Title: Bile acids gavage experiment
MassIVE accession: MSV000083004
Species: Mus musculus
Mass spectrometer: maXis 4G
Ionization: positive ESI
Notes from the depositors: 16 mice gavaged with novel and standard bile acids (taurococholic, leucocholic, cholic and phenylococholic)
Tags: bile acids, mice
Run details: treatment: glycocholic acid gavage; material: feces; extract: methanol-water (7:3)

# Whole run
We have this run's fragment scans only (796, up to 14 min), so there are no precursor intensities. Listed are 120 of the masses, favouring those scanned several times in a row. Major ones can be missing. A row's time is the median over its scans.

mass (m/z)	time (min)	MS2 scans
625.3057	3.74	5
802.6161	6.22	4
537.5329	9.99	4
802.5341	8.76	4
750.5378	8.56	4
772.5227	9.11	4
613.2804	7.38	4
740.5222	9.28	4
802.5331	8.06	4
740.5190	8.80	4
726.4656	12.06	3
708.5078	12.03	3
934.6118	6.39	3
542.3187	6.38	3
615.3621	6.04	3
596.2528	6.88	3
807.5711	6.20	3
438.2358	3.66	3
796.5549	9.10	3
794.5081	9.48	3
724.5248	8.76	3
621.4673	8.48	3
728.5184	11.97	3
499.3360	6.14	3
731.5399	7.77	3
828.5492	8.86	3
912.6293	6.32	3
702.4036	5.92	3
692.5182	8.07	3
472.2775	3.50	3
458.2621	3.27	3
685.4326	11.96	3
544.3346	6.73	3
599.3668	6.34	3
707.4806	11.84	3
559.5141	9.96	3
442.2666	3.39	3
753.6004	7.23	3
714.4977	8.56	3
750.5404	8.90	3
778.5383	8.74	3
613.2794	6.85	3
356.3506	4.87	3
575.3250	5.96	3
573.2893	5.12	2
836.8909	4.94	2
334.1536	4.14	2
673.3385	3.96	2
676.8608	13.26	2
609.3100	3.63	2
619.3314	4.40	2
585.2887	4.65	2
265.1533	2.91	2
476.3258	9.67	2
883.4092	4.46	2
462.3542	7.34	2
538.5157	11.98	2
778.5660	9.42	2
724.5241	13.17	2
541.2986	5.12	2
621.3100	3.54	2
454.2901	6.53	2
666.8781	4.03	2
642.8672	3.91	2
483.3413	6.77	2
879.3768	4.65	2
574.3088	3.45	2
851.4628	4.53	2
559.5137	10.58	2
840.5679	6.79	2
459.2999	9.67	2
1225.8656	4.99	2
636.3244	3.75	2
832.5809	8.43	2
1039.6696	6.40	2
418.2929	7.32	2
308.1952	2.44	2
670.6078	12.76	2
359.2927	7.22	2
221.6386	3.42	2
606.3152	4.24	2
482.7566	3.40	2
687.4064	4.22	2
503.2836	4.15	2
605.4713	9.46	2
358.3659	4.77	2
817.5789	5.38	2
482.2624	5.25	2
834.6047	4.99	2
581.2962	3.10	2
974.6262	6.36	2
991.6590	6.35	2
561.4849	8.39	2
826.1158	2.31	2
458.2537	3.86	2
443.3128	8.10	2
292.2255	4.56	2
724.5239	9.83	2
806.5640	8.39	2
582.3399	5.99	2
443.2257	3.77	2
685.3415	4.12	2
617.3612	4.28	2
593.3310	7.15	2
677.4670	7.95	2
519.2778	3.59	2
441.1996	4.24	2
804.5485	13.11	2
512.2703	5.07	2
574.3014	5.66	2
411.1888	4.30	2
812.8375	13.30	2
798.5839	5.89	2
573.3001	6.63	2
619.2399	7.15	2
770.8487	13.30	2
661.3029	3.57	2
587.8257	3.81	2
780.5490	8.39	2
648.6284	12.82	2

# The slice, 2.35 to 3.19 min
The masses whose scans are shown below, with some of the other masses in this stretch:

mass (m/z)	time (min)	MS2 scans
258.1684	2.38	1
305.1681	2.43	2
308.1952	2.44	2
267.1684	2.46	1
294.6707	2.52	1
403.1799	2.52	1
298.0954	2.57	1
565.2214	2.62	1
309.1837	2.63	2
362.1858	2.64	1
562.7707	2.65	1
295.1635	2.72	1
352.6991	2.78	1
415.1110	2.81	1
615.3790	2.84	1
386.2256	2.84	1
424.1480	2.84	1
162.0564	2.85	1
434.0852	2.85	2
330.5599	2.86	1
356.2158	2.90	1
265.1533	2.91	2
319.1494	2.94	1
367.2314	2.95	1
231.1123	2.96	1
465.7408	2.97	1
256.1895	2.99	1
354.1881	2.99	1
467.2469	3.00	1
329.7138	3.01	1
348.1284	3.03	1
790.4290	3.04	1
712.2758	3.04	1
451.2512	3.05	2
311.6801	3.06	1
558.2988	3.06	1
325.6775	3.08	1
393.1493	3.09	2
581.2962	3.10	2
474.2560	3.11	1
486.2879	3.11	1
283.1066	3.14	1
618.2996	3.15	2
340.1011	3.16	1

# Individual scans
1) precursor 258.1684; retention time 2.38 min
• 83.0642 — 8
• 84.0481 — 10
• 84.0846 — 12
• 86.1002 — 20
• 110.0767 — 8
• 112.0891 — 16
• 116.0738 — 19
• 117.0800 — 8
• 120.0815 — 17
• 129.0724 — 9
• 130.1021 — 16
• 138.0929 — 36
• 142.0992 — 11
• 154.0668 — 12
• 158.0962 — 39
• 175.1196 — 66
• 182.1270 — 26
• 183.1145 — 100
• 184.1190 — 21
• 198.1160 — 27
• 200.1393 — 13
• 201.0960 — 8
Tentative composition C13H24NO4+. The call may need more than this one scan. Much of the strong signal is not assigned to this ion.

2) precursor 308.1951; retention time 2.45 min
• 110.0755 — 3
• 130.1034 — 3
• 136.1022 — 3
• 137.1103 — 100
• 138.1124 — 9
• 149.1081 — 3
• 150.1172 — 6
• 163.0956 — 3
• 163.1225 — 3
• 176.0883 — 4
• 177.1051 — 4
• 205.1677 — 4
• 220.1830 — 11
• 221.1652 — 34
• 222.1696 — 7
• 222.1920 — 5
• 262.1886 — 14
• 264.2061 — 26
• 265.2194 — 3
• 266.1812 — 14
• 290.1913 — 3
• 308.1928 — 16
Tentative composition C16H26N3O3+. This scan alone may not settle the call. Much of the strong signal is not assigned to this ion.

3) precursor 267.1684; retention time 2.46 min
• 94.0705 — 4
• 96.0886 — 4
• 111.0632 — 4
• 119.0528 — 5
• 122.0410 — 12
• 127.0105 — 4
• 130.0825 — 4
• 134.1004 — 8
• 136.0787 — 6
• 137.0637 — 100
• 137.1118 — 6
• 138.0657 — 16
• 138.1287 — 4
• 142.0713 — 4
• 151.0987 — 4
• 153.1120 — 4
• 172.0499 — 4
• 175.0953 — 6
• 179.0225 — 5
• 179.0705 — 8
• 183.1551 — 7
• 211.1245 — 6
Tentative composition C14H23N2O3+. Much of the strong signal is not assigned to this ion.

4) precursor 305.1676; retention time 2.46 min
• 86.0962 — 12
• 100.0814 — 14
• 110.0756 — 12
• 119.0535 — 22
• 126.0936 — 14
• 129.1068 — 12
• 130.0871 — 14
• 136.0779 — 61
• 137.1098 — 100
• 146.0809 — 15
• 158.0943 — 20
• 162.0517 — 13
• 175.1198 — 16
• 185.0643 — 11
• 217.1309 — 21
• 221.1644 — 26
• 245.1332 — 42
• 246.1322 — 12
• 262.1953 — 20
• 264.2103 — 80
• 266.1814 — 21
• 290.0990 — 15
Small ions: 86.0962 C5H12N+. No formula scored well. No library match.

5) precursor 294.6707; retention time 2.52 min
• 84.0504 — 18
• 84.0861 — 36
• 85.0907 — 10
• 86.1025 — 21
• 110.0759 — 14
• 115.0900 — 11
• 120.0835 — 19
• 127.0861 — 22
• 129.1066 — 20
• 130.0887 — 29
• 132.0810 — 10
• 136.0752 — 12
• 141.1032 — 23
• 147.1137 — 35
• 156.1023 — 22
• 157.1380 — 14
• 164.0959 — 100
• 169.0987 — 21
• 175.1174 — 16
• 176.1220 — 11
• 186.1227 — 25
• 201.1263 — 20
No formula scored well. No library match.

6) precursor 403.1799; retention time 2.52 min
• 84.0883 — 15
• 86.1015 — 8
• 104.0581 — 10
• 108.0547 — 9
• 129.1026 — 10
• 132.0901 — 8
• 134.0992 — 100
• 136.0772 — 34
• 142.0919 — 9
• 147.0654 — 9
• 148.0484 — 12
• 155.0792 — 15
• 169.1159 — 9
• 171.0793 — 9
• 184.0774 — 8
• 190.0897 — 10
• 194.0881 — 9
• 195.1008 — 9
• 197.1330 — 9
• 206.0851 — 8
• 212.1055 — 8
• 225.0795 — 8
Small ions: 136.0772 C8H10NO+. Possible markers: 136.0772 (tyrosine immonium). No formula scored well. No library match.

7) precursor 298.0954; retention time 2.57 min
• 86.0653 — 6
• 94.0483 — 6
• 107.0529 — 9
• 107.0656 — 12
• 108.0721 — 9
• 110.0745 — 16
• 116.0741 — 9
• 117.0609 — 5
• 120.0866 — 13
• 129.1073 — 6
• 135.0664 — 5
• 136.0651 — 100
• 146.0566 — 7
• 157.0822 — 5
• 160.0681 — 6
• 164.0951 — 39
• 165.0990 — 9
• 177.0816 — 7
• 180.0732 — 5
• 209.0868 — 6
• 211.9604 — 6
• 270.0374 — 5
Tentatively 5'-methylthioadenosine, CSCC1OC(n2cnc3c(N)ncnc32)C(O)C1O or a related isomer (C11H15N5O3S, [M+H]+). Estimated probability 0.56. Likely class: 5'-deoxyribonucleosides.
Annotated peaks:
  209.0868 C9H13N4S+ (C2H3NO3 lost)
  177.0816 C5H13N4OS+
  164.0951 C9H12N2O+•
  146.0566 C4H8N3O3+
  135.0664 C6H7N4+
  107.0529 C4H11OS+
Structure candidates for C11H15N5O3S [M+H]+, most likely first:
  5'-methylthioadenosine, CSCC1OC(n2cnc3c(N)ncnc32)C(O)C1O, p=0.35
  CSC1C(O)C(CO)OC1n1cnc2c(N)ncnc21, p=0.07
  CC1(n2cnc3c(N)ncnc32)OC(CO)C(O)C1S, p=0.05
  not listed, p=0.53

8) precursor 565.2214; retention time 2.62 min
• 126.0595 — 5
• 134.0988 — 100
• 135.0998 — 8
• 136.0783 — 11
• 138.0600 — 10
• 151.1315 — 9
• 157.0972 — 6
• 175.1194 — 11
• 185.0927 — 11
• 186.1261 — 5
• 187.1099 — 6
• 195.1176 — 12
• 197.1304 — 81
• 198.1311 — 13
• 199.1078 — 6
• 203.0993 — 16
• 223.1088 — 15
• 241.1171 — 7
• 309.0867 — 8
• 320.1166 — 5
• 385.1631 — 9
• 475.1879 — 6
Tentatively CNC(Cc1ccccc1)C(=O)N1CCCC1C(=O)NC(Cc1c[nH]c2ccccc12)C(=O)C(F)(F)C(F)(F)F or a related isomer (C28H29F5N4O3, [M+H]+). This scan alone may not settle the call. Estimated probability 0.64.
Annotated peaks:
  320.1166 C14H15F5N3+
  241.1171 C9H16F3N2O2+
  223.1088 C11H15N2O3+
  199.1078 C9H15N2O3+
  197.1304 C7H18FN2O3+
  185.0927 C8H13N2O3+
  175.1194 C6H15N4O2+
  157.0972 C7H13N2O2+
  136.0783 C5H11FNO2+
  134.0988 C6H13FNO+

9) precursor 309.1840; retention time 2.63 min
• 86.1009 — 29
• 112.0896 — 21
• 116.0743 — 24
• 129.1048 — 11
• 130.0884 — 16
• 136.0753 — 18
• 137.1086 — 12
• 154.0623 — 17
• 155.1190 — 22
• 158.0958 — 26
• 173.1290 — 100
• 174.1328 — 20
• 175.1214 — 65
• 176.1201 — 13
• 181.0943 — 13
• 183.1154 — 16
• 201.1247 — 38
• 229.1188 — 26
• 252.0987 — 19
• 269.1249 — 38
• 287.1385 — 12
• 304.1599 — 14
Small ions: 155.1190 C8H15N2O+, 137.1086 C8H13N2+. No formula scored well. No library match.

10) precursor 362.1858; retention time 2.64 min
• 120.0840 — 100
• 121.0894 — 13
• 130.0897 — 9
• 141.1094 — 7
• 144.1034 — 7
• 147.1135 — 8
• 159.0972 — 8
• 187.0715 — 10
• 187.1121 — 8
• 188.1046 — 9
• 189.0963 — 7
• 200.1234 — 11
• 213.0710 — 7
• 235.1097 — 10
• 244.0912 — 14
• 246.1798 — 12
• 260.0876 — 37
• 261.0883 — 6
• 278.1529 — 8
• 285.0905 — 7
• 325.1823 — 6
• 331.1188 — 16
Tentative composition C22H24N3O2+. Much of the strong signal is not assigned to this ion.

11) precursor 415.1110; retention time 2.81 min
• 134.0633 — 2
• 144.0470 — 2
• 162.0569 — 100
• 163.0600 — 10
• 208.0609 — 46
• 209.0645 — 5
Ion formula C20H19N2O8+; adduct and structure open. Another ion of the same compound would help confirm this. Much of the strong signal is not assigned to this ion.

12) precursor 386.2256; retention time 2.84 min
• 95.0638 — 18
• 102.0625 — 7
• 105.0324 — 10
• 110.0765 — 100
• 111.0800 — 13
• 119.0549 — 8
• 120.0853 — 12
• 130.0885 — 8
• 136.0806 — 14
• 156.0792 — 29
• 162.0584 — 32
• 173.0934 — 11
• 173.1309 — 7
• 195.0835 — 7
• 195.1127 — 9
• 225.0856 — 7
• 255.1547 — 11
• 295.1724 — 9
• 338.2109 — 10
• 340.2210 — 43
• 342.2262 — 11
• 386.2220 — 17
Precursor loses CH2O2 to 340.2210. No formula scored well. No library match.

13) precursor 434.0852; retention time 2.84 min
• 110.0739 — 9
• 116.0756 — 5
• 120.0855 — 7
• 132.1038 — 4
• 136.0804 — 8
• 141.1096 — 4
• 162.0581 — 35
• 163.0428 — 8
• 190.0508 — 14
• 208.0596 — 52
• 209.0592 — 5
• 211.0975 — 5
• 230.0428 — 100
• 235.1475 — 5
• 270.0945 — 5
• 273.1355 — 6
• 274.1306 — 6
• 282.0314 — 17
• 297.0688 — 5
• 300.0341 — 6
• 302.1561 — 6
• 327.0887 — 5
Ranked ion formulas (unconfirmed): C18H21NNaO8S+ 0.29. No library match.

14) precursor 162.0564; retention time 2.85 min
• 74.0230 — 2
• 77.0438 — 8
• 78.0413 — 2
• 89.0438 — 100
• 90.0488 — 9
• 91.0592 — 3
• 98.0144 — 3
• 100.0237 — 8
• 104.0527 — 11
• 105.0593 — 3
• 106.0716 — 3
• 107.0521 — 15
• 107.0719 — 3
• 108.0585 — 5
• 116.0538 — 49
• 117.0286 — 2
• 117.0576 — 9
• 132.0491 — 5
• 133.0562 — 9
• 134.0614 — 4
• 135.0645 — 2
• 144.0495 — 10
Tentative composition C6H12NO2S+. Possibly formed in the source. Much of the strong signal is not assigned to this ion.

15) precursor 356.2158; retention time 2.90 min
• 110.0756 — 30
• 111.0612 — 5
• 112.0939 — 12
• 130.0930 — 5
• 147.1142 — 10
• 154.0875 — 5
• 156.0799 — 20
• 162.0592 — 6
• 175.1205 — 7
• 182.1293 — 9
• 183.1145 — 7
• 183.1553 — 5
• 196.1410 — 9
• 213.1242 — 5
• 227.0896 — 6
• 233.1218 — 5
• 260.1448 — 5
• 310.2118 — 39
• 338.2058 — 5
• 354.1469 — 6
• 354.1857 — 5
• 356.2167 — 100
Tentative composition C17H30N3O5+. Estimated probability 0.59.
Annotated peaks:
  356.2167 C17H30N3O5+ precursor
  338.2058 C17H28N3O4+ (H2O lost)
  310.2118 C16H28N3O3+ (CH2O2 lost)
  227.0896 C9H13N3O4+•
  213.1242 C10H17N2O3+
  183.1145 C9H15N2O2+
  182.1293 C9H16N3O+
  156.0799 C11H10N+
  154.0875 C8H12NO2+
  147.1142 C6H15N2O2+
Structure candidates for C17H29N3O5 [M+H]+, most likely first:
  N(alpha)-acetyl-N(tele)-(1,4-dihydroxynonan-3-yl)-histidine, CCCCCC(O)C(CCO)n1cnc(CC(NC(C)=O)C(=O)O)c1, p=0.07
  COC(CCCCCCCC(=O)NC(Cc1cnc[nH]1)C(=O)O)OC (in silico), p=0.04
  not listed, p=0.89

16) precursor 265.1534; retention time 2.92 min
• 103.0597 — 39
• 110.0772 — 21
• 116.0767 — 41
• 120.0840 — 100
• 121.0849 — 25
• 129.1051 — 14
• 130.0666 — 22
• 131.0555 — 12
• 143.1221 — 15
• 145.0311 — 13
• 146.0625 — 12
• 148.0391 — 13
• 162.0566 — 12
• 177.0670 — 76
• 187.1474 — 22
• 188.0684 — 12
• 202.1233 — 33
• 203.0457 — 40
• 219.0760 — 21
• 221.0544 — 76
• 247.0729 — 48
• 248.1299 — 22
Tentative composition C14H21N2O3+. Much of the strong signal is not assigned to this ion.

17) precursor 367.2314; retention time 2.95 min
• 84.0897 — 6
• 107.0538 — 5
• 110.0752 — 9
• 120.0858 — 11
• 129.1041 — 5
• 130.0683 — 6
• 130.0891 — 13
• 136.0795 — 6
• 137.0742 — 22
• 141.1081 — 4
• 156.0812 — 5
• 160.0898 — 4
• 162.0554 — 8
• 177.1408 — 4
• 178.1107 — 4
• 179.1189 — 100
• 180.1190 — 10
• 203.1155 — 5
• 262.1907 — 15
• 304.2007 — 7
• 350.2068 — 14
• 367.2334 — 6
Likely formula C18H30N4O4 ([M+H]+, ion C18H31N4O4+). Estimated probability 0.73.
Annotated peaks:
  367.2334 C18H31N4O4+ precursor
  350.2068 C18H28N3O4+ (NH3 lost)
  304.2007 C17H26N3O2+ (CH5NO2 lost)
  262.1907 C15H24N3O+
  179.1189 C10H15N2O+
  162.0554 C9H8NO2+
  156.0812 C11H10N+

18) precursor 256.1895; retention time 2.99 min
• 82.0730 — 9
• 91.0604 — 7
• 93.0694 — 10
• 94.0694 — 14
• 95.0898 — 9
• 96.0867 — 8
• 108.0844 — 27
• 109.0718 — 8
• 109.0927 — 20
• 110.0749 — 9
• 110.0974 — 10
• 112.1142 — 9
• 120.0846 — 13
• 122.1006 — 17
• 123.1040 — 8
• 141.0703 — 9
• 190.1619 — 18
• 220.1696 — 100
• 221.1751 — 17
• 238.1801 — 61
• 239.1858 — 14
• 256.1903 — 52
Likely formula C14H25NO3 ([M+H]+, ion C14H26NO3+). Estimated probability 0.80.
Annotated peaks:
  256.1903 C14H26NO3+ precursor
  238.1801 C14H24NO2+ (H2O lost)
  220.1696 C14H22NO+ (2 H2O lost)
  110.0974 C7H12N+
  93.0694 C7H9+

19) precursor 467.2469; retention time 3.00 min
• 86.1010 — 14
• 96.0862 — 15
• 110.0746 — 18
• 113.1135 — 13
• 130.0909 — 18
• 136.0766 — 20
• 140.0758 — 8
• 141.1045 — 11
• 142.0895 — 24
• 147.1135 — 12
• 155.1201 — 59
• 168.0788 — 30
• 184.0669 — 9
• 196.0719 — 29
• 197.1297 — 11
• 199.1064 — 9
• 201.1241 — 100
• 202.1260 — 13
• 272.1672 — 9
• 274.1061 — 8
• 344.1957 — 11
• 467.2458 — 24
Tentative composition C22H35N4O7+. Estimated probability 0.57.
Annotated peaks:
  467.2458 C22H35N4O7+ precursor
  344.1957 C19H26N3O3+
  201.1241 C9H17N2O3+
  197.1297 C10H17N2O2+
  196.0719 C8H10N3O3+
  168.0788 C9H12O3+•
  147.1135 C6H15N2O2+
  136.0766 C8H10NO+

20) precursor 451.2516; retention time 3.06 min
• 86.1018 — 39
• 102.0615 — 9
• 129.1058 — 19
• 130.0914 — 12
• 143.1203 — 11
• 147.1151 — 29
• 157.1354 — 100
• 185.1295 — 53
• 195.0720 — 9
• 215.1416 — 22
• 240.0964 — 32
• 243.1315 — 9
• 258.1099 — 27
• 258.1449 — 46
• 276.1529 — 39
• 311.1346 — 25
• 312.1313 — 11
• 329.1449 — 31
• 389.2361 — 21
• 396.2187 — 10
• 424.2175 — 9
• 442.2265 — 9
No formula scored well. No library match.

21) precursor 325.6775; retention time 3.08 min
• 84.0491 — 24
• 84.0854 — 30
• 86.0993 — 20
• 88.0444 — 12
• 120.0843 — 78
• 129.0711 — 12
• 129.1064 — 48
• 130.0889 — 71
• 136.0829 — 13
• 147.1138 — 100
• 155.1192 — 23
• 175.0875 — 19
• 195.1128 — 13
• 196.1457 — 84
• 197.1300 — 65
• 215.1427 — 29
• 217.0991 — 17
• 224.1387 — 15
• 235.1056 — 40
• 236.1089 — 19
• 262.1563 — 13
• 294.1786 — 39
No formula scored well. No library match.

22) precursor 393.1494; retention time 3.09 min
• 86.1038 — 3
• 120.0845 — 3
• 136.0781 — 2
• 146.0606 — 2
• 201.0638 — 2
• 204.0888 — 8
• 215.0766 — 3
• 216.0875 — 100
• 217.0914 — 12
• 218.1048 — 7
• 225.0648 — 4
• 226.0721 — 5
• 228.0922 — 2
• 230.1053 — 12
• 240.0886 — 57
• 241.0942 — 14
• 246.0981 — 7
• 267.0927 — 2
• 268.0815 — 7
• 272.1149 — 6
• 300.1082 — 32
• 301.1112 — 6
[M+H]+ of C16H20N6O6; best candidate, uncertain: COC(=O)NC(C(=O)OC)C(O)Cc1c(C)nc2n(C)c3nc[nH]c3c(=O)n12. Estimated probability 0.63. Likely class: Carboxylic acids and derivatives.
Annotated peaks:
  300.1082 C14H14N5O3+ (C2H7NO3 lost)
  218.1048 C10H12N5O+
  204.0888 C9H10N5O+
Structure candidates for C16H20N6O6 [M+H]+, most likely first:
  COC(=O)NC(C(=O)OC)C(O)Cc1c(C)nc2n(C)c3nc[nH]c3c(=O)n12, p=0.63
  COC(=O)NC(CC(O)c1c(C)nc2n(C)c3nc[nH]c3c(=O)n12)C(=O)OC (in silico), p=0.03
  not listed, p=0.34

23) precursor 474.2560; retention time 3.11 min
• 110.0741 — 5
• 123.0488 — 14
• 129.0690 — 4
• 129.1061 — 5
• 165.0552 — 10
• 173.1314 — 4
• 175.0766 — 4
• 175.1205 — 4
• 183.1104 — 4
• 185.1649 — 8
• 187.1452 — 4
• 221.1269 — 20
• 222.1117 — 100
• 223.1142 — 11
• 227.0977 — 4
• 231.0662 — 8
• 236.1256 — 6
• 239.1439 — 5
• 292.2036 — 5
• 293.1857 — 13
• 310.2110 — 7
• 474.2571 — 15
Likely formula C25H35N3O6 ([M+H]+, ion C25H36N3O6+). Estimated probability 0.91. Likely class: Phenols.
Annotated peaks:
  474.2571 C25H36N3O6+ precursor
  293.1857 C16H25N2O3+
  292.2036 C16H26N3O2+
  239.1439 C17H19O+
  236.1256 C8H18N3O5+
  231.0662 C13H11O4+
  222.1117 C12H16NO3+
  187.1452 C9H19N2O2+
  185.1649 C10H21N2O+
  175.0766 C11H11O2+
  165.0552 C9H9O3+
  129.0690 C10H9+
Structure candidates for C25H35N3O6 [M+H]+, most likely first:
  Di-dihydrocaffeoyl spermidine, O=C(CCc1ccc(O)c(O)c1)NCCCCNCCCNC(=O)CCc1ccc(O)c(O)c1, p=0.25
  NCCCCN(CCCNC(=O)CCc1ccc(O)c(O)c1)C(=O)CCc1ccc(O)c(O)c1, p=0.20
  NCCCN(CCCCNC(=O)CCc1ccc(O)c(O)c1)C(=O)CCc1ccc(O)c(O)c1, p=0.17
  not listed, p=0.38

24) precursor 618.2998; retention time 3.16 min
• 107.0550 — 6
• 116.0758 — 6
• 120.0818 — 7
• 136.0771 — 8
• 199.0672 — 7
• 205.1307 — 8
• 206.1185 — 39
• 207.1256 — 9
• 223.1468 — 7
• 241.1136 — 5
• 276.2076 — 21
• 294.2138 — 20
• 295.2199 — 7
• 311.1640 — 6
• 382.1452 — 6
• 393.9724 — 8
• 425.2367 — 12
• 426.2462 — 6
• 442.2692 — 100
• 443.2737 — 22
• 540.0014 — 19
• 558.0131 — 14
Precursor loses C6H8O6 to 442.2692. Small ions: 136.0771 C8H10NO+, 120.0818 C8H10N+. No formula scored well. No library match.

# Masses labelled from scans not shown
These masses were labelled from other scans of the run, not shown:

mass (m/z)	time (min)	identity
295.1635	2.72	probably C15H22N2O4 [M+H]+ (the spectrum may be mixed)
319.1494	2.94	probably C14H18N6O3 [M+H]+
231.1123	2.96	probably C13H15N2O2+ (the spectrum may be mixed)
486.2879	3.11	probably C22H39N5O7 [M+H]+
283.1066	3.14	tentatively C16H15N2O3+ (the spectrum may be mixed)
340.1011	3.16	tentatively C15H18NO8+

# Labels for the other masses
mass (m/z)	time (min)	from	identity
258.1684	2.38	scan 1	tentatively C13H24NO4+ (the spectrum may be mixed)
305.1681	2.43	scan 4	unknown
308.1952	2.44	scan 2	tentatively C16H26N3O3+ (the spectrum may be mixed)
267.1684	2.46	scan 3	tentatively C14H23N2O3+ (the spectrum may be mixed)
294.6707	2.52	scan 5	unknown
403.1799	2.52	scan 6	unknown
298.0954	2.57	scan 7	tentatively 5'-methylthioadenosine or an isomer, C11H15N5O3S [M+H]+
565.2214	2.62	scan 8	tentatively CNC(Cc1ccccc1)C(=O)N1CCCC1C(=O)NC(Cc1c[nH]c2ccccc12)C(=O)C(F)(F)C(F)(F)F or an isomer, C28H29F5N4O3 [M+H]+
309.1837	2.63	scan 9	unknown
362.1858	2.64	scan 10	tentatively C22H24N3O2+ (the spectrum may be mixed)
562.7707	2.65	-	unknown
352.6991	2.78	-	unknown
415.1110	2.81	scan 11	probably C20H19N2O8+ (the spectrum may be mixed)
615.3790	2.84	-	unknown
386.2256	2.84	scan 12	unknown
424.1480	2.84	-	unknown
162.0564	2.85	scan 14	tentatively C6H12NO2S+ (the spectrum may be mixed)
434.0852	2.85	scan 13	unknown
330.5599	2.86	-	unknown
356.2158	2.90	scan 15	tentatively C17H30N3O5+
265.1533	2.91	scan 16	tentatively C14H21N2O3+ (the spectrum may be mixed)
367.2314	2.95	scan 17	probably C18H30N4O4 [M+H]+
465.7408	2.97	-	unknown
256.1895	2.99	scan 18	probably C14H25NO3 [M+H]+
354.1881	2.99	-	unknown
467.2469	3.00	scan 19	tentatively C22H35N4O7+
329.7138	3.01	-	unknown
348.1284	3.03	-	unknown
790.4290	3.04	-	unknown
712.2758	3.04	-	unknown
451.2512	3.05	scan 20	unknown
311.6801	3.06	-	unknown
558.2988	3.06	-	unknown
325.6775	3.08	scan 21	unknown
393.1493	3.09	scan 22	tentatively COC(=O)NC(C(=O)OC)C(O)Cc1c(C)nc2n(C)c3nc[nH]c3c(=O)n12, C16H20N6O6 [M+H]+
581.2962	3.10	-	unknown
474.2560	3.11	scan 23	probably C25H35N3O6 [M+H]+
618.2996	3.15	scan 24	unknown